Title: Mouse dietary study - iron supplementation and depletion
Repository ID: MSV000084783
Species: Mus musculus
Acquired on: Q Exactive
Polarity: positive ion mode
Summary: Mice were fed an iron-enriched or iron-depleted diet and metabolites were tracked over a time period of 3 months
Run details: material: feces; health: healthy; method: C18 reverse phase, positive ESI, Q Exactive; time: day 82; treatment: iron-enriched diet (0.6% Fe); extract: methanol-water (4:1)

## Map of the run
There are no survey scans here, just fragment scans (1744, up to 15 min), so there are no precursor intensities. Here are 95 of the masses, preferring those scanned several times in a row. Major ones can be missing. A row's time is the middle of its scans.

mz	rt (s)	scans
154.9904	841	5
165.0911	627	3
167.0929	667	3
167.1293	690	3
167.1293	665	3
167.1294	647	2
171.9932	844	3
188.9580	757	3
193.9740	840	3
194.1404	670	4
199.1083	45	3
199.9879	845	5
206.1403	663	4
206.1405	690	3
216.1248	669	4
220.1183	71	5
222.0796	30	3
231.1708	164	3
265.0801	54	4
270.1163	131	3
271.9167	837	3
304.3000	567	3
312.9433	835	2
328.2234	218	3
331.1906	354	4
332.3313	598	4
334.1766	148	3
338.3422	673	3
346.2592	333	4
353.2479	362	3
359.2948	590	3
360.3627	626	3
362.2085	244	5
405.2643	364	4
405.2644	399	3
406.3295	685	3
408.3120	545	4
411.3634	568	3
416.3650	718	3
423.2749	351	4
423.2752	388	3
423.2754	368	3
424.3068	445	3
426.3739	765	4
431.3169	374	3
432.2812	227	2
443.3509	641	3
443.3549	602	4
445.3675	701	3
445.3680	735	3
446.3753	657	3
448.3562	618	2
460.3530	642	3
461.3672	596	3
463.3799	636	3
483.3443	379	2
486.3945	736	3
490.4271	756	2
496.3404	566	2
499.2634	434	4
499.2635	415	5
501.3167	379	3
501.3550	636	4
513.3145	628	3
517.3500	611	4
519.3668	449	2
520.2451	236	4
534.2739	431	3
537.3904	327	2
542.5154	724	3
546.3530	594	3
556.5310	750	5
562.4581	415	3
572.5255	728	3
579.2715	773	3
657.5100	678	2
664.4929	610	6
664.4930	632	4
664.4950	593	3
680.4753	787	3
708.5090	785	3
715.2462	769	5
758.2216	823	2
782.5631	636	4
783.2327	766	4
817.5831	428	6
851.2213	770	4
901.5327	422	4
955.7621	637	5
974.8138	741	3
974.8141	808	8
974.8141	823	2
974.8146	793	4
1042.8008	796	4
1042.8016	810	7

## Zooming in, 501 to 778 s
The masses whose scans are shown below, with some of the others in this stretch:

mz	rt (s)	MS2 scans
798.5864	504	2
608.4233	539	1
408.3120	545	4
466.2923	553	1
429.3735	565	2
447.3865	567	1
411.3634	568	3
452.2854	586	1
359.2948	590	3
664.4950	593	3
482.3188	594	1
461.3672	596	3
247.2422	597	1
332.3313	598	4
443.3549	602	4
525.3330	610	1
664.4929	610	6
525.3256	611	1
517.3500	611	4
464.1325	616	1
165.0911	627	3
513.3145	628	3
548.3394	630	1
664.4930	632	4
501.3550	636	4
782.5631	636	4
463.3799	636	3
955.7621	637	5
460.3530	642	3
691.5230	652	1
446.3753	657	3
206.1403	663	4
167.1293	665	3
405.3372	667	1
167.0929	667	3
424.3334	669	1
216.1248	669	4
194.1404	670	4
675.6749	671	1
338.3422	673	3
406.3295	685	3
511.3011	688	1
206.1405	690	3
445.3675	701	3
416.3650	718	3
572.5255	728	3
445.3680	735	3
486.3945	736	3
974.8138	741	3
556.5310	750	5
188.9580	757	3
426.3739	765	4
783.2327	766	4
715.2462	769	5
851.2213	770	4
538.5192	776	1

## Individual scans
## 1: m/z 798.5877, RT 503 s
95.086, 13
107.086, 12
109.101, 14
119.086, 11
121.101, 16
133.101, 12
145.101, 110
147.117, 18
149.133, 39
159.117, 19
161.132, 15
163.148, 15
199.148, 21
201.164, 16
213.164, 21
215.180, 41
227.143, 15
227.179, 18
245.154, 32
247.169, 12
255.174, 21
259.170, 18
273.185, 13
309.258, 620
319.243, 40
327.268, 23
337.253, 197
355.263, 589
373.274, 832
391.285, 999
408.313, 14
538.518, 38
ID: Likely 12-Ketolithocholic acid, CC(CCC(=O)O)C1CCC2C3CCC4CC(O)CCC4(C)C3CC(=O)C12C or a close isomer (C24H38O4, [2M+NH4]+). Class: Steroids and steroid derivatives. Another ion of the same compound would help confirm this.
Assigned peaks: 391.285 C24H39O4+; 373.274 C24H37O3+; 355.263 C24H35O2+; 337.253 C24H33O+; 319.243 C24H31+; 309.258 C23H33+; 215.180 C16H23+; 145.101 C11H13+

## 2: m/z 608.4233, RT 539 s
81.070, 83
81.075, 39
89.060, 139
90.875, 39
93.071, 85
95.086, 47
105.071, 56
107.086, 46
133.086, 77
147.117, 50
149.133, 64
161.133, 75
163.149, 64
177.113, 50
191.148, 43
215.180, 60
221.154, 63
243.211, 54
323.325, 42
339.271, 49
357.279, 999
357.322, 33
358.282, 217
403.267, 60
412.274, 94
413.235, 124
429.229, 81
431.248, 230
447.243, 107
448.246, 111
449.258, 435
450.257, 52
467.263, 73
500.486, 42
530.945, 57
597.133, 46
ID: By mass alone: 163.149 C12H19+, 161.133 C12H17+, 149.133 C11H17+, 105.071 C8H9+, 89.060 C4H9O2+, 81.070 C6H9+.

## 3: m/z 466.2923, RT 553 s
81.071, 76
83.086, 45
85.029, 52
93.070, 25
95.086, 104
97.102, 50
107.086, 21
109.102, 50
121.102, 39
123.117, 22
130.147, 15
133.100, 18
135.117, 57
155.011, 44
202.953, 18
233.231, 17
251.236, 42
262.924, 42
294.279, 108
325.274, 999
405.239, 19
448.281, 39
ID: LPE 17:1, C22H44NO7P, [M+H]+; lysophosphatidylethanolamine by its class-specific fragments. Double-bond position and branching are not determined.
Assigned peaks: 325.274 C20H37O3+; 294.279 C19H36NO+; 155.011 C3H8O5P+; 135.117 C10H15+; 109.102 C8H13+; 97.102 C7H13+; 95.086 C7H11+; 85.029 C4H5O2+; 83.086 C6H11+; 81.071 C6H9+

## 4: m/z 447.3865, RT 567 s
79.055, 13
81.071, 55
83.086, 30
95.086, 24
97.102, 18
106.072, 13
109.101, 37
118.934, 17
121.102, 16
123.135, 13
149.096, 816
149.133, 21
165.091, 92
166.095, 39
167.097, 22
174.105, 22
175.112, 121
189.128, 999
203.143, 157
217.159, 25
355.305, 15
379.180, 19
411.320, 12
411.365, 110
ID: Tentative formulas, best first: C26H55O3S+ 0.73. If right, neutral C26H54O3S, [M+H]+. Under C26H55O3S+: peaks explained: 411.365 C26H51OS+, 81.071 C6H9+. Losses from the precursor: 2 H2O to 411.365.

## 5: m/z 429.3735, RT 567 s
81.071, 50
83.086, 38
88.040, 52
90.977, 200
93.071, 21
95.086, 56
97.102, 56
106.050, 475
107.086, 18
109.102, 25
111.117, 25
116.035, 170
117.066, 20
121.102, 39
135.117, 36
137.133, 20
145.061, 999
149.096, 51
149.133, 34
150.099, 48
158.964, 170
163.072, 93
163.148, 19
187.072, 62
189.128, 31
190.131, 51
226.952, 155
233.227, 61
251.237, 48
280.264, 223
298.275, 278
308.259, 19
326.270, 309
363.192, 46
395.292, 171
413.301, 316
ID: Ion formula C29H49O2+; adduct and structure open. A better scan would help confirm this. Some main peaks are unassigned, so the spectrum may be mixed.

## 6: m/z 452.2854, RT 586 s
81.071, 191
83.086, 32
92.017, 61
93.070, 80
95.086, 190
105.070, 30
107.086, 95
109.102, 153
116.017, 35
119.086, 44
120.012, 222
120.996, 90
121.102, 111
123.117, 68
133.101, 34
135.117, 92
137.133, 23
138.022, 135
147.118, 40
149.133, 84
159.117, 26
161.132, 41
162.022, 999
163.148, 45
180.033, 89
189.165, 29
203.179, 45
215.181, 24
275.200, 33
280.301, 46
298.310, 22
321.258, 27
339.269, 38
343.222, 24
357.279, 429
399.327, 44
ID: C25H42NO4S+; most likely C25H41NO4S as [M+H]+. No structure assigned.
Assigned peaks: 357.279 C24H37O2+ (CH5NO2S lost); 280.301 C19H38N+; 203.179 C15H23+; 180.033 C5H10NO4S+; 163.148 C12H19+; 162.022 C5H8NO3S+; 161.132 C12H17+; 149.133 C11H17+; 147.118 C11H15+; 138.022 C3H8NO3S+; 135.117 C10H15+; 123.117 C9H15+; 121.102 C9H13+; 120.996 C3H5O3S+; 120.012 C3H6NO2S+; 119.086 C9H11+; 109.102 C8H13+; 107.086 C8H11+; 95.086 C7H11+; 93.070 C7H9+; 92.017 C2H6NOS+; 81.071 C6H9+
Structure candidates for C25H41NO4S [M+H]+, most likely first: CC(=O)NC(CS(=O)CC=C(C)CCC=C(C)CCC=C(C)CCC=C(C)C)C(=O)O: 52%; none of these: 48%

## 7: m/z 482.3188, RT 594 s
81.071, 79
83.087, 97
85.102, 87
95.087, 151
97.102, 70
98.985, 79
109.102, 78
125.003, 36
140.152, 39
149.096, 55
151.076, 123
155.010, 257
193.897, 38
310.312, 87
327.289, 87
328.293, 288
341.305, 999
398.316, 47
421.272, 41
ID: By mass alone: 109.102 C8H13+, 97.102 C7H13+, 85.102 C6H13+.

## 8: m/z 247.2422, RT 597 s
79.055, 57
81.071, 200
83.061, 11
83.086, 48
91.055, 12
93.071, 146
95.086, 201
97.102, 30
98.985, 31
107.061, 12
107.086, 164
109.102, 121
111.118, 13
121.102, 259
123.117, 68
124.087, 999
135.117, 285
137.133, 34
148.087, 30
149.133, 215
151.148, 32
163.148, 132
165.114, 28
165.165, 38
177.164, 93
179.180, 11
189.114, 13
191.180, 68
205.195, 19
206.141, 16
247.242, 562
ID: Ion formula C18H31+; adduct and structure open.
Assigned peaks: 247.242 C18H31+ precursor; 191.180 C14H23+ (C4H8 lost); 177.164 C13H21+ (C5H10 lost); 163.148 C12H19+ (C6H12 lost); 149.133 C11H17+ (C7H14 lost); 135.117 C10H15+; 123.117 C9H15+; 121.102 C9H13+; 109.102 C8H13+; 107.086 C8H11+; 95.086 C7H11+; 93.071 C7H9+; 83.086 C6H11+; 81.071 C6H9+; 79.055 C6H7+
Structure candidates, most likely first: octadeca-7,9,12-trien-6-ol, CCCCCC=CCC=CC=CC(O)CCCCC as [M+H-H2O]+: 16%; octadeca-9,12,15-trien-8-ol, CCC=CCC=CCC=CC(O)CCCCCCC as [M+H-H2O]+: 8%; octadeca-3,6,9,12-tetraene, CCC=CCC=CCC=CCC=CCCCCC as [M+H]+: 6%; none of these: 70%

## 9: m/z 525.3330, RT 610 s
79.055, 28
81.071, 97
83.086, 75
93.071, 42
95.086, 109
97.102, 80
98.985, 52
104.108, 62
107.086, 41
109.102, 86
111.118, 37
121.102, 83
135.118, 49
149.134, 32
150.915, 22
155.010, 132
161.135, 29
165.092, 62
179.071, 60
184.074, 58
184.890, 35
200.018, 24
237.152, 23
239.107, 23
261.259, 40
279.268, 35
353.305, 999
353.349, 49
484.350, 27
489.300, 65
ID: Tentative formulas, best first: C31H45N2O5+ 0.33. By mass alone: 165.092 C10H13O2+, 121.102 C9H13+, 109.102 C8H13+, 104.108 C5H14NO+, 97.102 C7H13+, 95.086 C7H11+, 83.086 C6H11+, 81.071 C6H9+.

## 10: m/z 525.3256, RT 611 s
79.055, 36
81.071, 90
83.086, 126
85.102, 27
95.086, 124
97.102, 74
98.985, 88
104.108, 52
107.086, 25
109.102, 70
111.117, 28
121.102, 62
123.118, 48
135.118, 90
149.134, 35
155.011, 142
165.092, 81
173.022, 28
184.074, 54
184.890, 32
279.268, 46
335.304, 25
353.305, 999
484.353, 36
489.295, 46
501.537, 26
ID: By mass alone: 165.092 C10H13O2+, 121.102 C9H13+, 109.102 C8H13+, 104.108 C5H14NO+, 97.102 C7H13+, 95.086 C7H11+, 83.086 C6H11+, 81.071 C6H9+.

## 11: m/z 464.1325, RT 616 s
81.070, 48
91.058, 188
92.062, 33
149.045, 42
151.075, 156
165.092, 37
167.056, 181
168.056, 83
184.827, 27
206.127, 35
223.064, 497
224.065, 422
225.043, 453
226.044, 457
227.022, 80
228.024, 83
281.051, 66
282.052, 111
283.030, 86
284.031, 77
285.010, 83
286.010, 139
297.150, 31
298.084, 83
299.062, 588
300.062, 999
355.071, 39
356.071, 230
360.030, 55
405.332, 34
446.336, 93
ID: Likely siloxane background ion.

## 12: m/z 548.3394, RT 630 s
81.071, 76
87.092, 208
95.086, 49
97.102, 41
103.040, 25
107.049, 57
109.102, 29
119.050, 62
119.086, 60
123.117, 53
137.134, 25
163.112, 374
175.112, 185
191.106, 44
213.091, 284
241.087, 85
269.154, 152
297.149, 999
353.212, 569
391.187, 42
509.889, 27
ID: By mass alone: 163.112 C11H15O+, 123.117 C9H15+, 119.086 C9H11+, 107.049 C7H7O+, 87.092 C4H11N2+, 81.071 C6H9+.

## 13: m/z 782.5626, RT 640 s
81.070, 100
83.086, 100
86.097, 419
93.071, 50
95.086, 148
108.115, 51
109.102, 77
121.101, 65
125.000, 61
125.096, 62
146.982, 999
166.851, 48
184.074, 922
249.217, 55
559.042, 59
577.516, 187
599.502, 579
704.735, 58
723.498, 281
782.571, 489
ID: By mass alone: 125.096 C8H13O+, 121.101 C9H13+, 109.102 C8H13+, 95.086 C7H11+, 86.097 C5H12N+, 83.086 C6H11+, 81.070 C6H9+.

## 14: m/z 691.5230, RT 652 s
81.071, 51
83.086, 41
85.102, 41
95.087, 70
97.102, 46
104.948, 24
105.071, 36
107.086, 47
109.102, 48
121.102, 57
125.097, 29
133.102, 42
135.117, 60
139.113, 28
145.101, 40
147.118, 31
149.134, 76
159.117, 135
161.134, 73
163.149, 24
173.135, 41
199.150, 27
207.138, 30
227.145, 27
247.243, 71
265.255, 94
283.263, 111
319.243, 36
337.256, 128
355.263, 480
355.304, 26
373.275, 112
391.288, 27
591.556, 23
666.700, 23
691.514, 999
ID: By mass alone: 163.149 C12H19+, 159.117 C12H15+, 149.134 C11H17+, 145.101 C11H13+, 139.113 C9H15O+, 135.117 C10H15+, 133.102 C10H13+, 121.102 C9H13+, 109.102 C8H13+, 107.086 C8H11+, 97.102 C7H13+, 95.087 C7H11+, 85.102 C6H13+, 83.086 C6H11+, 81.071 C6H9+.

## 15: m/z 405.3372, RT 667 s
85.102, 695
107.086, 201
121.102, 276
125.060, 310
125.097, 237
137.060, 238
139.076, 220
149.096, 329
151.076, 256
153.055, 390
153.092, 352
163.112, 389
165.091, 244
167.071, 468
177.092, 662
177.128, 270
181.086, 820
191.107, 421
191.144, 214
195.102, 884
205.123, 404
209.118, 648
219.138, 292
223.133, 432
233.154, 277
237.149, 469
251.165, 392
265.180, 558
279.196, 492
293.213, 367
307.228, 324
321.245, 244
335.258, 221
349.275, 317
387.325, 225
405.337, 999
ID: Tentative composition C26H45O3+.
Assigned peaks: 405.337 C26H45O3+ precursor; 387.325 C26H43O2+ (H2O lost); 349.275 C22H37O3+ (C4H8 lost); 335.258 C21H35O3+ (C5H10 lost); 321.245 C20H33O3+ (C6H12 lost); 307.228 C19H31O3+ (C7H14 lost); 293.213 C18H29O3+; 279.196 C17H27O3+; 265.180 C16H25O3+; 251.165 C15H23O3+; 237.149 C14H21O3+; 233.154 C15H21O2+; 219.138 C14H19O2+; 209.118 C12H17O3+; 205.123 C13H17O2+; 195.102 C11H15O3+; 191.144 C13H19O+; 191.107 C12H15O2+; 181.086 C10H13O3+; 177.128 C12H17O+; 177.092 C11H13O2+; 167.071 C9H11O3+; 165.091 C10H13O2+; 163.112 C11H15O+; 153.092 C9H13O2+; 153.055 C8H9O3+; 151.076 C9H11O2+; 149.096 C10H13O+; 139.076 C8H11O2+; 137.060 C8H9O2+; 125.097 C8H13O+; 125.060 C7H9O2+; 121.102 C9H13+; 107.086 C8H11+; 85.102 C6H13+

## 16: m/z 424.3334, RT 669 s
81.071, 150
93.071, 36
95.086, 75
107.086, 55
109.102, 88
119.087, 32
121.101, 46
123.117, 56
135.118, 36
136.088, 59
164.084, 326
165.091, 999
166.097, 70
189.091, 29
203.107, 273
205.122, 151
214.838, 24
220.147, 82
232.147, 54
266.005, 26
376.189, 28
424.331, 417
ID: Formula only (level 4): ion C29H44O2+; adduct uncertain.
Assigned peaks: 424.331 C29H44O2+ precursor; 205.122 C13H17O2+; 203.107 C13H15O2+; 165.091 C10H13O2+; 164.084 C10H12O2+•; 123.117 C9H15+; 121.101 C9H13+; 109.102 C8H13+; 107.086 C8H11+; 95.086 C7H11+; 81.071 C6H9+

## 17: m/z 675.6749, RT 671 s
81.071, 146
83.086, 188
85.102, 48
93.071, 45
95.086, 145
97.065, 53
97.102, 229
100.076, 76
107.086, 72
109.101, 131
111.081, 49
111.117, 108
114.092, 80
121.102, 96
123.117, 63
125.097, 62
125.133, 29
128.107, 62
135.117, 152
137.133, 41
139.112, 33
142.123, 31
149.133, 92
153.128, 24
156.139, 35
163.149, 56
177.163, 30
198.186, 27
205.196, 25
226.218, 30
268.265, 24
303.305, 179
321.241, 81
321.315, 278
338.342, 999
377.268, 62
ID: Ion formula C44H87N2O2+; adduct and structure open.
Assigned peaks: 338.342 C22H44NO+; 321.315 C22H41O+; 303.305 C22H39+; 163.149 C12H19+; 149.133 C11H17+; 137.133 C10H17+; 135.117 C10H15+; 128.107 C7H14NO+; 125.097 C8H13O+; 123.117 C9H15+; 121.102 C9H13+; 114.092 C6H12NO+; 111.117 C8H15+; 111.081 C7H11O+; 109.101 C8H13+; 107.086 C8H11+; 100.076 C5H10NO+; 97.102 C7H13+; 97.065 C6H9O+; 95.086 C7H11+; 93.071 C7H9+; 85.102 C6H13+; 83.086 C6H11+; 81.071 C6H9+

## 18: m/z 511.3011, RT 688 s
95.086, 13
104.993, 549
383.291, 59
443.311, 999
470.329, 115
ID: Tentative formulas, best first: C26H43N2O8+ 0.17.

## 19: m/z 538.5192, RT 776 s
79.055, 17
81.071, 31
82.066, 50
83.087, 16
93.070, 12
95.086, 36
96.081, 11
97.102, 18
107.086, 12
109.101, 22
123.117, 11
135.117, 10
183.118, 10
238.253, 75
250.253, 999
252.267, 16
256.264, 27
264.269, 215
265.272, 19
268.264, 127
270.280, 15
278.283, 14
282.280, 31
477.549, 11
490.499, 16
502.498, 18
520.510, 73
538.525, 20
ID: C34H68NO3+; most likely C34H67NO3 as [M+H]+. No structure assigned.
Assigned peaks: 538.525 C34H68NO3+ precursor; 520.510 C34H66NO2+ (H2O lost); 268.264 C17H34NO+; 264.269 C18H34N+; 250.253 C17H32N+; 238.253 C16H32N+; 82.066 C5H8N+

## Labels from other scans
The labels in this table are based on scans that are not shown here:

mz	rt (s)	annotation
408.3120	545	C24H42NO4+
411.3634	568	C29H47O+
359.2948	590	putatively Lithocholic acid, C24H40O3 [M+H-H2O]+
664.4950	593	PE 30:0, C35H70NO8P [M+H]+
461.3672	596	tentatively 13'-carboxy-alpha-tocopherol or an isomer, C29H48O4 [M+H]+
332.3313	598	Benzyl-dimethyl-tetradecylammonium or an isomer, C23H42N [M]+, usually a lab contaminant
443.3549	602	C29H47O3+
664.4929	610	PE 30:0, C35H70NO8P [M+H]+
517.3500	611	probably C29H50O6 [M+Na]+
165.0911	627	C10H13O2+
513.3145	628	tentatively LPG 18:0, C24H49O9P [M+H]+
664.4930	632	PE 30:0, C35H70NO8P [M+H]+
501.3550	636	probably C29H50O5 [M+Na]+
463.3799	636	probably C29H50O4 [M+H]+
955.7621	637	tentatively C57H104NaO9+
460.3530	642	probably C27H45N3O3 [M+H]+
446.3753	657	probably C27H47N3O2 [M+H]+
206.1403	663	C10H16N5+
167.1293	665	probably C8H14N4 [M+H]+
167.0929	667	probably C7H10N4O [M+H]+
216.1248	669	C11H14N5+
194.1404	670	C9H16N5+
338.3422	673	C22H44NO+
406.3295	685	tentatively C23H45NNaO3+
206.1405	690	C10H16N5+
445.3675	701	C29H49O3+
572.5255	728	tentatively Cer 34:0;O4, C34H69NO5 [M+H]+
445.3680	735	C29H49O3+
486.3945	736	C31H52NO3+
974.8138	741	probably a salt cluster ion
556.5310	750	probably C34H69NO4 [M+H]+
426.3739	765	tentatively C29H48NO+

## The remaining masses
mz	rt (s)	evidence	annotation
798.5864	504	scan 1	likely 12-Ketolithocholic acid or an isomer, C24H38O4 [2M+NH4]+
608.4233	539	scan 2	not assigned
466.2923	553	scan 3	LPE 17:1, C22H44NO7P [M+H]+
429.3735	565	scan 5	probably C29H49O2+ (the spectrum may be mixed)
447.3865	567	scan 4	not assigned
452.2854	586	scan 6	probably C25H41NO4S [M+H]+
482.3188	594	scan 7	not assigned
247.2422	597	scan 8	C18H31+
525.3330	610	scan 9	not assigned
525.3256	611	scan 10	not assigned
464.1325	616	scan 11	probably a siloxane background ion
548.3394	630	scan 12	not assigned
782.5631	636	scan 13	not assigned
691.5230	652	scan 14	not assigned
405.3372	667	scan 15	tentatively C26H45O3+
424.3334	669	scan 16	C29H44O2+
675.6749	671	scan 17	C44H87N2O2+
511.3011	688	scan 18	not assigned
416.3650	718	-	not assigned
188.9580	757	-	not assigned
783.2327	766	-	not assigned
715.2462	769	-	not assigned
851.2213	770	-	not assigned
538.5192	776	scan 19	probably C34H67NO3 [M+H]+